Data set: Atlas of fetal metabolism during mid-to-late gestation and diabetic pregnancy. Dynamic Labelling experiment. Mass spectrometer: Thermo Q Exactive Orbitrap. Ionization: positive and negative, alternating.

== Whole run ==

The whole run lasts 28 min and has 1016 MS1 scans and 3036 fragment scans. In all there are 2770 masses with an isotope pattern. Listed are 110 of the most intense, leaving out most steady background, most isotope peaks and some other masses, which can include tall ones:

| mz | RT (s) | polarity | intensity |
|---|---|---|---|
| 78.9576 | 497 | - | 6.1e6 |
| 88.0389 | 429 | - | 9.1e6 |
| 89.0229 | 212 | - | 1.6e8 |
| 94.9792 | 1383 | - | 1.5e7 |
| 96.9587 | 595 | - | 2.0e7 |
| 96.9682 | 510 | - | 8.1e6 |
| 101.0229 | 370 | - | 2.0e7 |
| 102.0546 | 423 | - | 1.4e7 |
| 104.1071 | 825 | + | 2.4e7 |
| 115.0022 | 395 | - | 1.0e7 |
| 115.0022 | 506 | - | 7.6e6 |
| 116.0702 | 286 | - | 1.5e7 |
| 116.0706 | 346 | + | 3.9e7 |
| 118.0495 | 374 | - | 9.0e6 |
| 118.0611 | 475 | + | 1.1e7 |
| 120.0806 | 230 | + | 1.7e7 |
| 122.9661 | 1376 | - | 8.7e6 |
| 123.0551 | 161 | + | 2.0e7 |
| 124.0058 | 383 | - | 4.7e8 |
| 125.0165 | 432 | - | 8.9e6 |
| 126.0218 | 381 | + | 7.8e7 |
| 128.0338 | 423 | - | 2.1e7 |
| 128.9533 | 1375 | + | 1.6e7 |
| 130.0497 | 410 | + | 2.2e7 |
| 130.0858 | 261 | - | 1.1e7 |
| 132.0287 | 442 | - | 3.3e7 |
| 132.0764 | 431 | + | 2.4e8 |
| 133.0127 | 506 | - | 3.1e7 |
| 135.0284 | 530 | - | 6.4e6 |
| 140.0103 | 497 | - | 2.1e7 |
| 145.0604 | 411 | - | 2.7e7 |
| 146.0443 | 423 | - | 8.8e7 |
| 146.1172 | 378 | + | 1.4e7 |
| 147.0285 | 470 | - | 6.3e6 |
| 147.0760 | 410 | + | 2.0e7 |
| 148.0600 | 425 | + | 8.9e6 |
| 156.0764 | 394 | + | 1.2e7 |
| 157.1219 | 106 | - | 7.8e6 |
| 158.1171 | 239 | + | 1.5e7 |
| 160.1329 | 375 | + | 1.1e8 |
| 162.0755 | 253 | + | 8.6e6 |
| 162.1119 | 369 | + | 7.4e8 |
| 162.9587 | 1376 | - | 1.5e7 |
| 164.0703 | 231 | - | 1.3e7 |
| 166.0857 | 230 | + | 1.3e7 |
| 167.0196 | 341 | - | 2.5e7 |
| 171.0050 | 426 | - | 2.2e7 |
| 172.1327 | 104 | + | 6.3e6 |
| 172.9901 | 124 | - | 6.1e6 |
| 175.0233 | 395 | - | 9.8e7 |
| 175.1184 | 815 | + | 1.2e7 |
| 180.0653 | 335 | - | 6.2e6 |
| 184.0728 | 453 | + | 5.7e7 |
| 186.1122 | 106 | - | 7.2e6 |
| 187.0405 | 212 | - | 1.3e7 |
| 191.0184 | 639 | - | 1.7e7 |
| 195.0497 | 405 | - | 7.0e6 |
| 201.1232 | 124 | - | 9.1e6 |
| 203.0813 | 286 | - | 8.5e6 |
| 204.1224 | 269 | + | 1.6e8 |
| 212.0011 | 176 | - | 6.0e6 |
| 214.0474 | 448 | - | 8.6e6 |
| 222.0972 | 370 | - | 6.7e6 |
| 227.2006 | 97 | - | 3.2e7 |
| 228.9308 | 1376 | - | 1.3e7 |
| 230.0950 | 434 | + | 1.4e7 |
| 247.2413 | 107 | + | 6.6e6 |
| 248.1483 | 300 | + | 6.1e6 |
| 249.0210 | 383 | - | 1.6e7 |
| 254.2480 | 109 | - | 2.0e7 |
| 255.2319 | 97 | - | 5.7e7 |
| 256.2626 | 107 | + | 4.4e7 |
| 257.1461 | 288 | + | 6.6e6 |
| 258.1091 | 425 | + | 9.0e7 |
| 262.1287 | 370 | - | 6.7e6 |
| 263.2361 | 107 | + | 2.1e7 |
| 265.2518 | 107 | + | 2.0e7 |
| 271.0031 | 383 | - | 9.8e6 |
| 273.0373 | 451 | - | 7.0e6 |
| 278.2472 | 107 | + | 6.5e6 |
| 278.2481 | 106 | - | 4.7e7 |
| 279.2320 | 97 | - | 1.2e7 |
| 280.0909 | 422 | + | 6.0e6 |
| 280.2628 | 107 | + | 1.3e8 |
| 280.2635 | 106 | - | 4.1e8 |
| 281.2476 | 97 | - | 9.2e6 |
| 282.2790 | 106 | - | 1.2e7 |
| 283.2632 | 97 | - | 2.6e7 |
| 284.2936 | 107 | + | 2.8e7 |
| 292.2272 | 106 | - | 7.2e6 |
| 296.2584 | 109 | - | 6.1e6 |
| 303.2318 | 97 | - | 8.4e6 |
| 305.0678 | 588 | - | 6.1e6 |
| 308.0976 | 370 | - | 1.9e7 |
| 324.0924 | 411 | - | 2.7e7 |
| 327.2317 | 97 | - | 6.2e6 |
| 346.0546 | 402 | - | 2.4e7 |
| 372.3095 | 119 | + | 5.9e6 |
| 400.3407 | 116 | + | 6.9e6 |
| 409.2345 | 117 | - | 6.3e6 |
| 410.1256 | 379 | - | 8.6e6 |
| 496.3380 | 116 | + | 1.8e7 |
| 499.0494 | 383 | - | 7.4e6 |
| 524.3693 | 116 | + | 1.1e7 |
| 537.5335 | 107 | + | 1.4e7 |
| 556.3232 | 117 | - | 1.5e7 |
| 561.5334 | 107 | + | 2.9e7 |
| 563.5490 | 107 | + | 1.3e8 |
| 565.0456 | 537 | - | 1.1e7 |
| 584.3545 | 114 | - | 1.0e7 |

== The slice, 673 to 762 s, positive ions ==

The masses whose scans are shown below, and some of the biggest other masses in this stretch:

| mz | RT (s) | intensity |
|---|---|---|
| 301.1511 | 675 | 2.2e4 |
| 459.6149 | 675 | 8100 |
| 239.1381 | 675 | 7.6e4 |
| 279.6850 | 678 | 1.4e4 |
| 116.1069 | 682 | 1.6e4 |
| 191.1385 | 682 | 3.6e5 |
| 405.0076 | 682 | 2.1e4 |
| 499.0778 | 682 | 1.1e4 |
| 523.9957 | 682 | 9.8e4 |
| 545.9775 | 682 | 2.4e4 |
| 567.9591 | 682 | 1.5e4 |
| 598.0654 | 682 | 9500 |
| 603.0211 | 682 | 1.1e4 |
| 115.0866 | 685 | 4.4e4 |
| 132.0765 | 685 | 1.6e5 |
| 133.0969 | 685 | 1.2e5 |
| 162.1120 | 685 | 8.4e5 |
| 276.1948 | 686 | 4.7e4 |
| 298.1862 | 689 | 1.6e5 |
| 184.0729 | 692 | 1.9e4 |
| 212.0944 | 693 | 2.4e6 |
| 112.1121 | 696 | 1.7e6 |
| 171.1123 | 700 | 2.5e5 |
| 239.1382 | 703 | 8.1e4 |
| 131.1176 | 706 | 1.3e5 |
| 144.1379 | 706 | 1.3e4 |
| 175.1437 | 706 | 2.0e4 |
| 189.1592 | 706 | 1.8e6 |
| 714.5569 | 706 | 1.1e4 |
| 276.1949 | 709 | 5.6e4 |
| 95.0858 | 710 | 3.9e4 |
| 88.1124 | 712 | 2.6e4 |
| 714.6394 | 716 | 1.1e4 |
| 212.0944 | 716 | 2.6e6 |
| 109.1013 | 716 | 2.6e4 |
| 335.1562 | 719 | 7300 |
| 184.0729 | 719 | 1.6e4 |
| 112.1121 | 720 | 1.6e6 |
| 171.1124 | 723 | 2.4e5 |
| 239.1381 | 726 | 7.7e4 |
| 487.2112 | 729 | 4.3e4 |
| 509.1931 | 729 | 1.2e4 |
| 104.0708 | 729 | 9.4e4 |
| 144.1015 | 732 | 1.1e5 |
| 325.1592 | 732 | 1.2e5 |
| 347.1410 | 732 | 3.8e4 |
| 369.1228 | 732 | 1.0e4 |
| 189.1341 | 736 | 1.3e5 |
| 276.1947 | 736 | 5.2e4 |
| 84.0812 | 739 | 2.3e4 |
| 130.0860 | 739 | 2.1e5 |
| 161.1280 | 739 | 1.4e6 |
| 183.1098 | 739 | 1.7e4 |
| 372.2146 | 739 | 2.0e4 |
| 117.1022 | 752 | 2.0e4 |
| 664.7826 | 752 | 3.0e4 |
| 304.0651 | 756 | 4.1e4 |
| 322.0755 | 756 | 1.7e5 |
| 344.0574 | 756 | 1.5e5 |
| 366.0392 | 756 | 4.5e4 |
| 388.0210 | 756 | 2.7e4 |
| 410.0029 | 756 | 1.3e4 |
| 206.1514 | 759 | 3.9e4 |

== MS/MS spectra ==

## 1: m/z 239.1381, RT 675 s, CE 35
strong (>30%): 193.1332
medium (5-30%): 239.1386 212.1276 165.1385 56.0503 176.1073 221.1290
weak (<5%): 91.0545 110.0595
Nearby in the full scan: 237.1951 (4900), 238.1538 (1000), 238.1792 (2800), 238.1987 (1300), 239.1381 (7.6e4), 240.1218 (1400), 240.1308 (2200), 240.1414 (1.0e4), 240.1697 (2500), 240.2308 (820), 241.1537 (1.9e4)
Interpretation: The ion is C12H19N2O3+. (p = 0.98). Likely class: Carboxylic acids and derivatives.
Peaks: 56.0503 = C3H6N+ | 91.0545 = C7H7+ | 165.1385 = C10H17N2+ | 176.1073 = C11H14NO+ | 193.1332 = C11H17N2O+ | 212.1276 = C11H18NO3+ | 221.1290 = C12H17N2O2+ | 239.1386 = C12H19N2O3+ precursor
Candidates for C12H18N2O3 [M+H]+, with the chance of each: O=C(O)C1C2CNCC(C2)C2CCCC(=O)N21 (4%) | 2-amino-6-(2-formyl-5-methylpyrrol-1-yl)hexanoic acid, Cc1ccc(C=O)n1CCCCC(N)C(=O)O (in silico) (4%) | O=C(O)C1CC2(CN1)CC1(CCCC1)NC2=O (3%) | none of these (89%)

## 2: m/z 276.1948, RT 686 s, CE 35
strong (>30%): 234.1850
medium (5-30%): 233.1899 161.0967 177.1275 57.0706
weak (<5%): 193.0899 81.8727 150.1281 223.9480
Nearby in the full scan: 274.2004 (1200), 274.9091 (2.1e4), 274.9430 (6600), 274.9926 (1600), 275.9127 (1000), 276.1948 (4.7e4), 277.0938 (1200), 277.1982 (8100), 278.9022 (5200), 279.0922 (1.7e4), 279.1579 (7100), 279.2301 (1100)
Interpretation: The ion is C17H26NO2+. (p = 0.93).
Peaks: 57.0706 = C4H9+ | 161.0967 = C11H13O+ | 177.1275 = C12H17O+ | 233.1899 = C16H25O+ | 234.1850 = C15H24NO+
Candidates for C17H25NO2 [M+H]+, with the chance of each: CC(C)(C)c1cc(C2CC(=O)N2)cc(C(C)(C)C)c1O (in silico) (10%) | 3-(3,5-ditert-butyl-2-hydroxyphenyl)prop-2-enamide, CC(C)(C)c1cc(C=CC(N)=O)c(O)c(C(C)(C)C)c1 (3%) | none of these (87%)

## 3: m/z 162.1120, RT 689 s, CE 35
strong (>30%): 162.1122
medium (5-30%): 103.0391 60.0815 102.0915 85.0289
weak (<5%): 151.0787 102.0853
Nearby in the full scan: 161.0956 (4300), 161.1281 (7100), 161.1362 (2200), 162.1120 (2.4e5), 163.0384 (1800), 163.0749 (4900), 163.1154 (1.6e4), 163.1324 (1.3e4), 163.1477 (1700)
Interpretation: The ion is C7H16NO3+. (p = 1.00).
Peaks: 60.0815 = C3H10N+ | 85.0289 = C4H5O2+ | 102.0915 = C5H12NO+ | 103.0391 = C4H7O3+ | 162.1122 = C7H16NO3+ precursor

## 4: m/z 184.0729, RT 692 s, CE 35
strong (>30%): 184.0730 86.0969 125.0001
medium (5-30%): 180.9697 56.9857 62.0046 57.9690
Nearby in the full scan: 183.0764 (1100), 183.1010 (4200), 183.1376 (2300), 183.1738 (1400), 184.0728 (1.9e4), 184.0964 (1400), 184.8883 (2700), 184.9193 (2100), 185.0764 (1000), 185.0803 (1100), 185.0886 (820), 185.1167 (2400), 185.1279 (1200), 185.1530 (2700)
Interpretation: The ion is C5H15NO4P+. (p = 0.99). Likely class: Organic phosphoric acids and derivatives.
Peaks: 86.0969 = C5H12N+ | 125.0001 = C2H6O4P+ | 184.0730 = C5H15NO4P+ precursor

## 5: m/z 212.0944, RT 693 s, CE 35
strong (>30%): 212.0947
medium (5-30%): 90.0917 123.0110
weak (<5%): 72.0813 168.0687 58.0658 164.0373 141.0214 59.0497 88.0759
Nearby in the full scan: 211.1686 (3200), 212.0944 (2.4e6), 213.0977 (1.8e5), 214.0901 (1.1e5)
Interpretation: The ion is C7H18NO4S+. (p = 1.00). Likely class: Organic sulfonic acids and derivatives.
Peaks: 58.0658 = C3H8N+ | 59.0497 = C3H7O+ | 72.0813 = C4H10N+ | 88.0759 = C4H10NO+ | 90.0917 = C4H12NO+ | 123.0110 = C3H7O3S+ | 141.0214 = C3H9O4S+ | 164.0373 = C5H10NO3S+ | 168.0687 = C5H14NO3S+ | 212.0947 = C7H18NO4S+ precursor

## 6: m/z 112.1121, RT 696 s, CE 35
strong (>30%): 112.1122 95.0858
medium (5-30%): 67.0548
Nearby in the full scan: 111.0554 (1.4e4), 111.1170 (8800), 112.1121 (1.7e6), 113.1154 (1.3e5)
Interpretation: The ion is C7H14N+. (p = 1.00).
Peaks: 67.0548 = C5H7+ | 95.0858 = C7H11+ | 112.1122 = C7H14N+ precursor

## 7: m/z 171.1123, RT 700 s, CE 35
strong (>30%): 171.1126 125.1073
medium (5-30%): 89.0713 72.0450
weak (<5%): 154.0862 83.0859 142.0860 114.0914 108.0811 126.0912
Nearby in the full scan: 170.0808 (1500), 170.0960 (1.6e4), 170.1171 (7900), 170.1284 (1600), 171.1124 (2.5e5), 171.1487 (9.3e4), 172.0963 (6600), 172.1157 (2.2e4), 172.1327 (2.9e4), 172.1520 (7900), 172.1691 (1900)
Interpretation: The ion is C8H15N2O2+. (p = 0.99).
Peaks: 72.0450 = C3H6NO+ | 83.0859 = C6H11+ | 89.0713 = C3H9N2O+ | 108.0811 = C7H10N+ | 114.0914 = C6H12NO+ | 125.1073 = C7H13N2+ | 126.0912 = C7H12NO+ | 142.0860 = C7H12NO2+ | 154.0862 = C8H12NO2+ | 171.1126 = C8H15N2O2+ precursor

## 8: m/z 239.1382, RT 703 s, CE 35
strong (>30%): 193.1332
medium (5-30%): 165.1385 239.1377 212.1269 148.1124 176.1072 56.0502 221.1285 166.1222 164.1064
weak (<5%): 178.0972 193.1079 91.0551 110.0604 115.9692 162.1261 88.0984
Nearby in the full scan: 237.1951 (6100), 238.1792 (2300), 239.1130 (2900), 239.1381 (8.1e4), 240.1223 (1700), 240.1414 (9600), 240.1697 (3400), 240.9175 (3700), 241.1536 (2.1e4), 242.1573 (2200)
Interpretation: The ion is C12H19N2O3+. (p = 0.98). Likely class: Carboxylic acids and derivatives.
Peaks: 56.0502 = C3H6N+ | 91.0551 = C7H7+ | 110.0604 = C6H8NO+ | 148.1124 = C10H14N+ | 164.1064 = C10H14NO+ | 165.1385 = C10H17N2+ | 166.1222 = C10H16NO+ | 176.1072 = C11H14NO+ | 193.1332 = C11H17N2O+ | 212.1269 = C11H18NO3+ | 221.1285 = C12H17N2O2+ | 239.1377 = C12H19N2O3+ precursor
Candidates for C12H18N2O3 [M+H]+, with the chance of each: O=C(O)C1C2CNCC(C2)C2CCCC(=O)N21 (4%) | 2-amino-6-(2-formyl-5-methylpyrrol-1-yl)hexanoic acid, Cc1ccc(C=O)n1CCCCC(N)C(=O)O (in silico) (4%) | O=C(O)C1CC2(CN1)CC1(CCCC1)NC2=O (3%) | none of these (89%)

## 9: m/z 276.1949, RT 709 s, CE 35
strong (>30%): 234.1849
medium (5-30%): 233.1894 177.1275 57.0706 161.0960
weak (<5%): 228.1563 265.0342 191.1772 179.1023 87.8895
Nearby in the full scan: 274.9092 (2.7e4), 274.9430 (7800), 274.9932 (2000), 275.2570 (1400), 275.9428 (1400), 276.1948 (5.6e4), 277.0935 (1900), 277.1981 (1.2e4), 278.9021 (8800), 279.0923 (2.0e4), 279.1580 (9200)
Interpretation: The ion is C17H26NO2+. (p = 0.93).
Peaks: 57.0706 = C4H9+ | 161.0960 = C11H13O+ | 177.1275 = C12H17O+ | 233.1894 = C16H25O+ | 234.1849 = C15H24NO+
Candidates for C17H25NO2 [M+H]+, with the chance of each: CC(C)(C)c1cc(C2CC(=O)N2)cc(C(C)(C)C)c1O (in silico) (10%) | 3-(3,5-ditert-butyl-2-hydroxyphenyl)prop-2-enamide, CC(C)(C)c1cc(C=CC(N)=O)c(O)c(C(C)(C)C)c1 (3%) | none of these (87%)

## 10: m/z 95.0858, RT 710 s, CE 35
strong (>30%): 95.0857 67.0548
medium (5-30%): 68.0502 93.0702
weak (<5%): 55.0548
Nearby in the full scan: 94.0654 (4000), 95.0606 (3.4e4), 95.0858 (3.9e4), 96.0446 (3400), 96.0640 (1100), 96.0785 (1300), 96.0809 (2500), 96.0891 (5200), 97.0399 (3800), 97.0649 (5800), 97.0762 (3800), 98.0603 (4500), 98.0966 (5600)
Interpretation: The ion is C7H11+. (p = 0.99).
Peaks: 55.0548 = C4H7+ | 67.0548 = C5H7+ | 95.0857 = C7H11+ precursor

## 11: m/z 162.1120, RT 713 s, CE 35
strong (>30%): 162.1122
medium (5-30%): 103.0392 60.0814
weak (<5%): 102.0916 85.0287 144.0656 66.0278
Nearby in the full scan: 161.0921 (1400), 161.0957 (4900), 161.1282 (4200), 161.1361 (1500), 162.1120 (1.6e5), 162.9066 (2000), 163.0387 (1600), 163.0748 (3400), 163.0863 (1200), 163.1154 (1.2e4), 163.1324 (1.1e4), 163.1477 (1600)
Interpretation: The ion is C7H16NO3+. (p = 1.00).
Peaks: 60.0814 = C3H10N+ | 85.0287 = C4H5O2+ | 102.0916 = C5H12NO+ | 103.0392 = C4H7O3+ | 162.1122 = C7H16NO3+ precursor

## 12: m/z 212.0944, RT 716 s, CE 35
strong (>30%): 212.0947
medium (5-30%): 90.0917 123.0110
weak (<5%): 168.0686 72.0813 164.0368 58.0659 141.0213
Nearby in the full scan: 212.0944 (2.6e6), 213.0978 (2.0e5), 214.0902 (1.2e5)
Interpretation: The ion is C7H18NO4S+. (p = 1.00). Likely class: Organic sulfonic acids and derivatives.
Peaks: 58.0659 = C3H8N+ | 72.0813 = C4H10N+ | 90.0917 = C4H12NO+ | 123.0110 = C3H7O3S+ | 141.0213 = C3H9O4S+ | 164.0368 = C5H10NO3S+ | 168.0686 = C5H14NO3S+ | 212.0947 = C7H18NO4S+ precursor

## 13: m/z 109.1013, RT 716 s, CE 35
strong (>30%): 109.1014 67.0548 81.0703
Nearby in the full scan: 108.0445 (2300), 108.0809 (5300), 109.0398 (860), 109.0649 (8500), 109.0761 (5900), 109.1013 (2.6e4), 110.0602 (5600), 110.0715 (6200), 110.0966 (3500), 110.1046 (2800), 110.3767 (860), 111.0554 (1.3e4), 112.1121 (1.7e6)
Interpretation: The ion is C8H13+. (p = 1.00).
Peaks: 67.0548 = C5H7+ | 81.0703 = C6H9+ | 109.1014 = C8H13+ precursor

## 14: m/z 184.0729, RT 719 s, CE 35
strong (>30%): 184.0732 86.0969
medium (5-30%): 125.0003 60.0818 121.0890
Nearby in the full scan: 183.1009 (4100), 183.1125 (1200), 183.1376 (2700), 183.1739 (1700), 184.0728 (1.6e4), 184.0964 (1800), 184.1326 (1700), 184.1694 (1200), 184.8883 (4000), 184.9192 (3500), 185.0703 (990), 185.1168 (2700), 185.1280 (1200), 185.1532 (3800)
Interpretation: The ion is C5H15NO4P+. (p = 1.00).
Peaks: 86.0969 = C5H12N+ | 125.0003 = C2H6O4P+ | 184.0732 = C5H15NO4P+ precursor

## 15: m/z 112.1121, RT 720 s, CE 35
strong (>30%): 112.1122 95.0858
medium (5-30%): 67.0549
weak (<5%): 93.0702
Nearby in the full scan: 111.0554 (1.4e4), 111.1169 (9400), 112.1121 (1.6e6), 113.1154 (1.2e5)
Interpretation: The ion is C7H14N+. (p = 1.00).
Peaks: 67.0549 = C5H7+ | 95.0858 = C7H11+ | 112.1122 = C7H14N+ precursor

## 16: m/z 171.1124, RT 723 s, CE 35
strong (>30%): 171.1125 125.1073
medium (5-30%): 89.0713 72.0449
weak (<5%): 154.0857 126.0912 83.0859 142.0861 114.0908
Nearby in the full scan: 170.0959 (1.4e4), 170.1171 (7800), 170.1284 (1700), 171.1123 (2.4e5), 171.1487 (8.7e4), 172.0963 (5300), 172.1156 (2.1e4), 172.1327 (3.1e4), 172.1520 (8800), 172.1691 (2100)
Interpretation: The ion is C8H15N2O2+. (p = 0.99).
Peaks: 72.0449 = C3H6NO+ | 83.0859 = C6H11+ | 89.0713 = C3H9N2O+ | 125.1073 = C7H13N2+ | 126.0912 = C7H12NO+ | 142.0861 = C7H12NO2+ | 154.0857 = C8H12NO2+ | 171.1125 = C8H15N2O2+ precursor

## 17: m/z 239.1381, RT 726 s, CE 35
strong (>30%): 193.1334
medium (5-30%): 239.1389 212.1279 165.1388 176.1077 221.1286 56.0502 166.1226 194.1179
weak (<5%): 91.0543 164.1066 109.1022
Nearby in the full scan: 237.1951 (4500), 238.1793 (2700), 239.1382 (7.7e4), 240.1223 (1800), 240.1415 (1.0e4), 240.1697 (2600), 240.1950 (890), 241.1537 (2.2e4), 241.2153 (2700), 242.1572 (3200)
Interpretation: The ion is C12H19N2O3+. (p = 0.98). Likely class: Carboxylic acids and derivatives.
Peaks: 56.0502 = C3H6N+ | 165.1388 = C10H17N2+ | 166.1226 = C10H16NO+ | 176.1077 = C11H14NO+ | 193.1334 = C11H17N2O+ | 194.1179 = C11H16NO2+ | 212.1279 = C11H18NO3+ | 221.1286 = C12H17N2O2+ | 239.1389 = C12H19N2O3+ precursor
Candidates for C12H18N2O3 [M+H]+, with the chance of each: O=C(O)C1C2CNCC(C2)C2CCCC(=O)N21 (4%) | 2-amino-6-(2-formyl-5-methylpyrrol-1-yl)hexanoic acid, Cc1ccc(C=O)n1CCCCC(N)C(=O)O (in silico) (4%) | O=C(O)C1CC2(CN1)CC1(CCCC1)NC2=O (3%) | none of these (89%)

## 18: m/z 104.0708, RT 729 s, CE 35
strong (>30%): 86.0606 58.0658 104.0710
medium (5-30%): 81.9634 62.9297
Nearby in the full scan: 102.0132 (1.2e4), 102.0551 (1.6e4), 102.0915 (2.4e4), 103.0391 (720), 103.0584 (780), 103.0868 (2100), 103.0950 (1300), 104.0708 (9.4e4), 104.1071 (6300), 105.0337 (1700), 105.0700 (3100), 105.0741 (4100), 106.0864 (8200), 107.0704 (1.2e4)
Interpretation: The ion is C4H10NO2+. (p = 0.92).
Peaks: 58.0658 = C3H8N+ | 86.0606 = C4H8NO+ | 104.0710 = C4H10NO2+ precursor

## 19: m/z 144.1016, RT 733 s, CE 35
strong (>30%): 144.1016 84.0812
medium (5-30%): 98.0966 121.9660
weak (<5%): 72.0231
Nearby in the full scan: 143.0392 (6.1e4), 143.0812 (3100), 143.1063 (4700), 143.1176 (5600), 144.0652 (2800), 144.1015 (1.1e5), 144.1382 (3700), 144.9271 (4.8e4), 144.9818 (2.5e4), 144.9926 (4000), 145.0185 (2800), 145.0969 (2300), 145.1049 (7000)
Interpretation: The ion is C7H14NO2+. (p = 0.99).
Peaks: 84.0812 = C5H10N+ | 98.0966 = C6H12N+ | 144.1016 = C7H14NO2+ precursor

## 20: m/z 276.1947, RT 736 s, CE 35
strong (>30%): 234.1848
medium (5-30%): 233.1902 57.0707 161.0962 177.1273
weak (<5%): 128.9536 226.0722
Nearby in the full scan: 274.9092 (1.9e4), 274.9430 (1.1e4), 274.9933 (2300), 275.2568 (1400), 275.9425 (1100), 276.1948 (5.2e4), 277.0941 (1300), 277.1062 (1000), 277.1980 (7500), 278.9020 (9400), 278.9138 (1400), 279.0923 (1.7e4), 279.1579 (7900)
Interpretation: The ion is C17H26NO2+. (p = 0.93).
Peaks: 57.0707 = C4H9+ | 161.0962 = C11H13O+ | 177.1273 = C12H17O+ | 233.1902 = C16H25O+ | 234.1848 = C15H24NO+
Candidates for C17H25NO2 [M+H]+, with the chance of each: CC(C)(C)c1cc(C2CC(=O)N2)cc(C(C)(C)C)c1O (in silico) (10%) | 3-(3,5-ditert-butyl-2-hydroxyphenyl)prop-2-enamide, CC(C)(C)c1cc(C=CC(N)=O)c(O)c(C(C)(C)C)c1 (3%) | none of these (87%)

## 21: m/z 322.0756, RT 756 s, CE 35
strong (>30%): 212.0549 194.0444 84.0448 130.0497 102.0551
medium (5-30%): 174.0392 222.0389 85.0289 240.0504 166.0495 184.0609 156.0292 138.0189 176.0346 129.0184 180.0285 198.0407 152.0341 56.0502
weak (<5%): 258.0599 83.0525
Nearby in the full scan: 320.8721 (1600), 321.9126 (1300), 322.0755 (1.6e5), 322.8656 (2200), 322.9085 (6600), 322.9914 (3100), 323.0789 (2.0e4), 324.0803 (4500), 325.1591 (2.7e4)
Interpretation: Likely formula C11H15NO10 ([M+H]+, ion C11H16NO10+). (p = 1.00). Likely class: Carboxylic acids and derivatives.
Peaks: 56.0502 = C3H6N+ | 84.0448 = C4H6NO+ | 85.0289 = C4H5O2+ | 102.0551 = C4H8NO2+ | 129.0184 = C5H5O4+ | 130.0497 = C5H8NO3+ | 138.0189 = C6H4NO3+ | 152.0341 = C7H6NO3+ | 156.0292 = C6H6NO4+ | 166.0495 = C8H8NO3+ | 174.0392 = C6H8NO5+ | 176.0346 = C9H6NO3+ | 180.0285 = C8H6NO4+ | 184.0609 = C8H10NO4+ | 194.0444 = C9H8NO4+ | 198.0407 = C8H8NO5+ | 212.0549 = C9H10NO5+ | 222.0389 = C10H8NO5+ | 240.0504 = C10H10NO6+ | 258.0599 = C10H12NO7+

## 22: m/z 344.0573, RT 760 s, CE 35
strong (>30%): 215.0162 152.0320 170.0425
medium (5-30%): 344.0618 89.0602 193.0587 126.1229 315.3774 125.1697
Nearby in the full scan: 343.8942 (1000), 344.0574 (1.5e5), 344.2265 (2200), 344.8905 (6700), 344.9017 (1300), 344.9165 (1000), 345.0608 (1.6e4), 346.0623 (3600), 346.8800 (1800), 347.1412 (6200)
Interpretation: Elutes with scan 21, and the two masses fit one molecule, C11H15NO10, as [M+H]+ there and [M+Na]+ here. So this ion is probably C11H15NNaO10+.
Peaks: 89.0602 = C4H9O2+ | 152.0320 = C5H7NNaO3+ | 170.0425 = C5H9NNaO4+ | 215.0162 = C6H8NaO7+ | 344.0618 = C11H15NNaO10+ precursor
Candidates for C11H15NO10 [M+Na]+, with the chance of each: O=C(O)CCC(NC(=O)CC(O)(CC(=O)O)C(=O)O)C(=O)O (16%) | O=C(O)CCC(NC(=O)C(O)(CC(=O)O)CC(=O)O)C(=O)O (5%) | NC(CCC(=O)OC(CC(=O)O)(CC(=O)O)C(=O)O)C(=O)O (5%) | NC(CCC(=O)O)C(=O)OC(CC(=O)O)(CC(=O)O)C(=O)O (4%) | none of these (70%)

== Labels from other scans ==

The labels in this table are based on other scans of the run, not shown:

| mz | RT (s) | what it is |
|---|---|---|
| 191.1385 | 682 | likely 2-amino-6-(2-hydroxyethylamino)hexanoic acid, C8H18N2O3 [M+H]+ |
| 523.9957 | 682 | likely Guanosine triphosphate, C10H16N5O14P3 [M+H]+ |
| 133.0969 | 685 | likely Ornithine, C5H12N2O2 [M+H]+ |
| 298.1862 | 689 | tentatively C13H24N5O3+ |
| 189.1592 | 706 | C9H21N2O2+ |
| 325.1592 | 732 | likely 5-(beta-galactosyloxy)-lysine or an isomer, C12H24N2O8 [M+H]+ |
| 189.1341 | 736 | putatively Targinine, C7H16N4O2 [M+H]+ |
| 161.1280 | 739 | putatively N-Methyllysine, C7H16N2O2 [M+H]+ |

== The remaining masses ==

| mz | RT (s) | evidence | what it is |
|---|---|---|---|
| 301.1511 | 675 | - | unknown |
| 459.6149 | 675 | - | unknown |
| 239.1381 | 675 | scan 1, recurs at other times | C12H19N2O3+ (perhaps background, or a peak's tail) |
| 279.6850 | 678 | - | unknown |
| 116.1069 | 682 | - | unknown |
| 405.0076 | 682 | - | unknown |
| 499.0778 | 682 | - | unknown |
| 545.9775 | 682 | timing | probably [M+Na]+ of the molecule that gives 523.9957 (likely Guanosine triphosphate) |
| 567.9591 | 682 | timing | probably [M+2Na-H]+ of the molecule that gives 523.9957 (likely Guanosine triphosphate) |
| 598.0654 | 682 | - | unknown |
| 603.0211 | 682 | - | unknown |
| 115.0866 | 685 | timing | probably [M+H-H2O]+ of the molecule that gives 133.0969 (likely Ornithine) |
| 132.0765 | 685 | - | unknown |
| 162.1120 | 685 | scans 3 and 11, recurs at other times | C7H16NO3+ (perhaps background, or a peak's tail) |
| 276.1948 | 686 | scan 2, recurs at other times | C17H26NO2+ (perhaps background, or a peak's tail) |
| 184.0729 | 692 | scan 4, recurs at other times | C5H15NO4P+ (perhaps background, or a peak's tail) |
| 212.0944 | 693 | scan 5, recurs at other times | C7H18NO4S+ (perhaps background, or a peak's tail) |
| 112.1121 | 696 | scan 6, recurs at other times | C7H14N+ (perhaps background, or a peak's tail) |
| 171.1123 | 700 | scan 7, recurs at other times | C8H15N2O2+ (perhaps background, or a peak's tail) |
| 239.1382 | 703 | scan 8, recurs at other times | C12H19N2O3+ (perhaps background, or a peak's tail) |
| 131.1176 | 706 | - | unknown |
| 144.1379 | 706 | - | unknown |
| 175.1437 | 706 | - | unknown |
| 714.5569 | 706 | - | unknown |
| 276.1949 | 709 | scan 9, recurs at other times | C17H26NO2+ (perhaps background, or a peak's tail) |
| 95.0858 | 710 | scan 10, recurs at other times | C7H11+ (perhaps background, or a peak's tail) |
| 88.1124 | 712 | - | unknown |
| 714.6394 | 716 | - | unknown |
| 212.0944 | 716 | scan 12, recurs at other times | C7H18NO4S+ (perhaps background, or a peak's tail) |
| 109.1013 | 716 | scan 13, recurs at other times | C8H13+ (perhaps background, or a peak's tail) |
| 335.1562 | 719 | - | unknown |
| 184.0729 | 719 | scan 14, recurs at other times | C5H15NO4P+ (perhaps background, or a peak's tail) |
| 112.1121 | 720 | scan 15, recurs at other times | C7H14N+ (perhaps background, or a peak's tail) |
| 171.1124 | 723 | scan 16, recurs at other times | C8H15N2O2+ (perhaps background, or a peak's tail) |
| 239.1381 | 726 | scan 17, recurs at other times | C12H19N2O3+ (perhaps background, or a peak's tail) |
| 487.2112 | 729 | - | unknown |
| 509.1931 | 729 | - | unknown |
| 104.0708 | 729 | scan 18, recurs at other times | C4H10NO2+ (perhaps background, or a peak's tail) |
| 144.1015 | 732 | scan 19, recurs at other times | C7H14NO2+ (perhaps background, or a peak's tail) |
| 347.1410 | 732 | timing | probably [M+Na]+ of the molecule that gives 325.1592 (likely 5-(beta-galactosyloxy)-lysine or an isomer) |
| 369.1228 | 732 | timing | probably [M+2Na-H]+ of the molecule that gives 325.1592 (likely 5-(beta-galactosyloxy)-lysine or an isomer) |
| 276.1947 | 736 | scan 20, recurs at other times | C17H26NO2+ (perhaps background, or a peak's tail) |
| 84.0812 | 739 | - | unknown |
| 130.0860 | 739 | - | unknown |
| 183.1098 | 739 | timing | probably [M+Na]+ of the molecule that gives 161.1280 (putatively N-Methyllysine) |
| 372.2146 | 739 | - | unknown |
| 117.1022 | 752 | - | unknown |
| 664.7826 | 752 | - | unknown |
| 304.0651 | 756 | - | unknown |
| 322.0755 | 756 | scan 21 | probably C11H15NO10 [M+H]+ |
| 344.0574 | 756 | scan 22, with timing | probably [M+Na]+ of the molecule that gives 322.0755 (C11H15NO10) |
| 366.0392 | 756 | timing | probably [M+2Na-H]+ of the molecule that gives 322.0755 (C11H15NO10) |
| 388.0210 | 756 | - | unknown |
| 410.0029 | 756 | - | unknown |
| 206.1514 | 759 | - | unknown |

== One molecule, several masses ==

- At 682 s, 3 masses probably come from one molecule, likely Guanosine triphosphate (C10H16N5O14P3): 523.9957 [M+H]+, 545.9775 [M+Na]+ and 567.9591 [M+2Na-H]+.
- At 685 s, 2 masses probably come from one molecule, likely Ornithine (C5H12N2O2): 133.0969 [M+H]+ and 115.0866 [M+H-H2O]+.
- At 732 s, 3 masses probably come from one molecule, likely 5-(beta-galactosyloxy)-lysine or an isomer (C12H24N2O8): 325.1592 [M+H]+, 347.1410 [M+Na]+ and 369.1228 [M+2Na-H]+.
- At 739 s, 2 masses probably come from one molecule, putatively N-Methyllysine (C7H16N2O2): 161.1280 [M+H]+ and 183.1098 [M+Na]+.
- At 756 s, 3 masses probably come from one molecule, C11H15NO10: 322.0755 [M+H]+, 344.0574 [M+Na]+ and 366.0392 [M+2Na-H]+.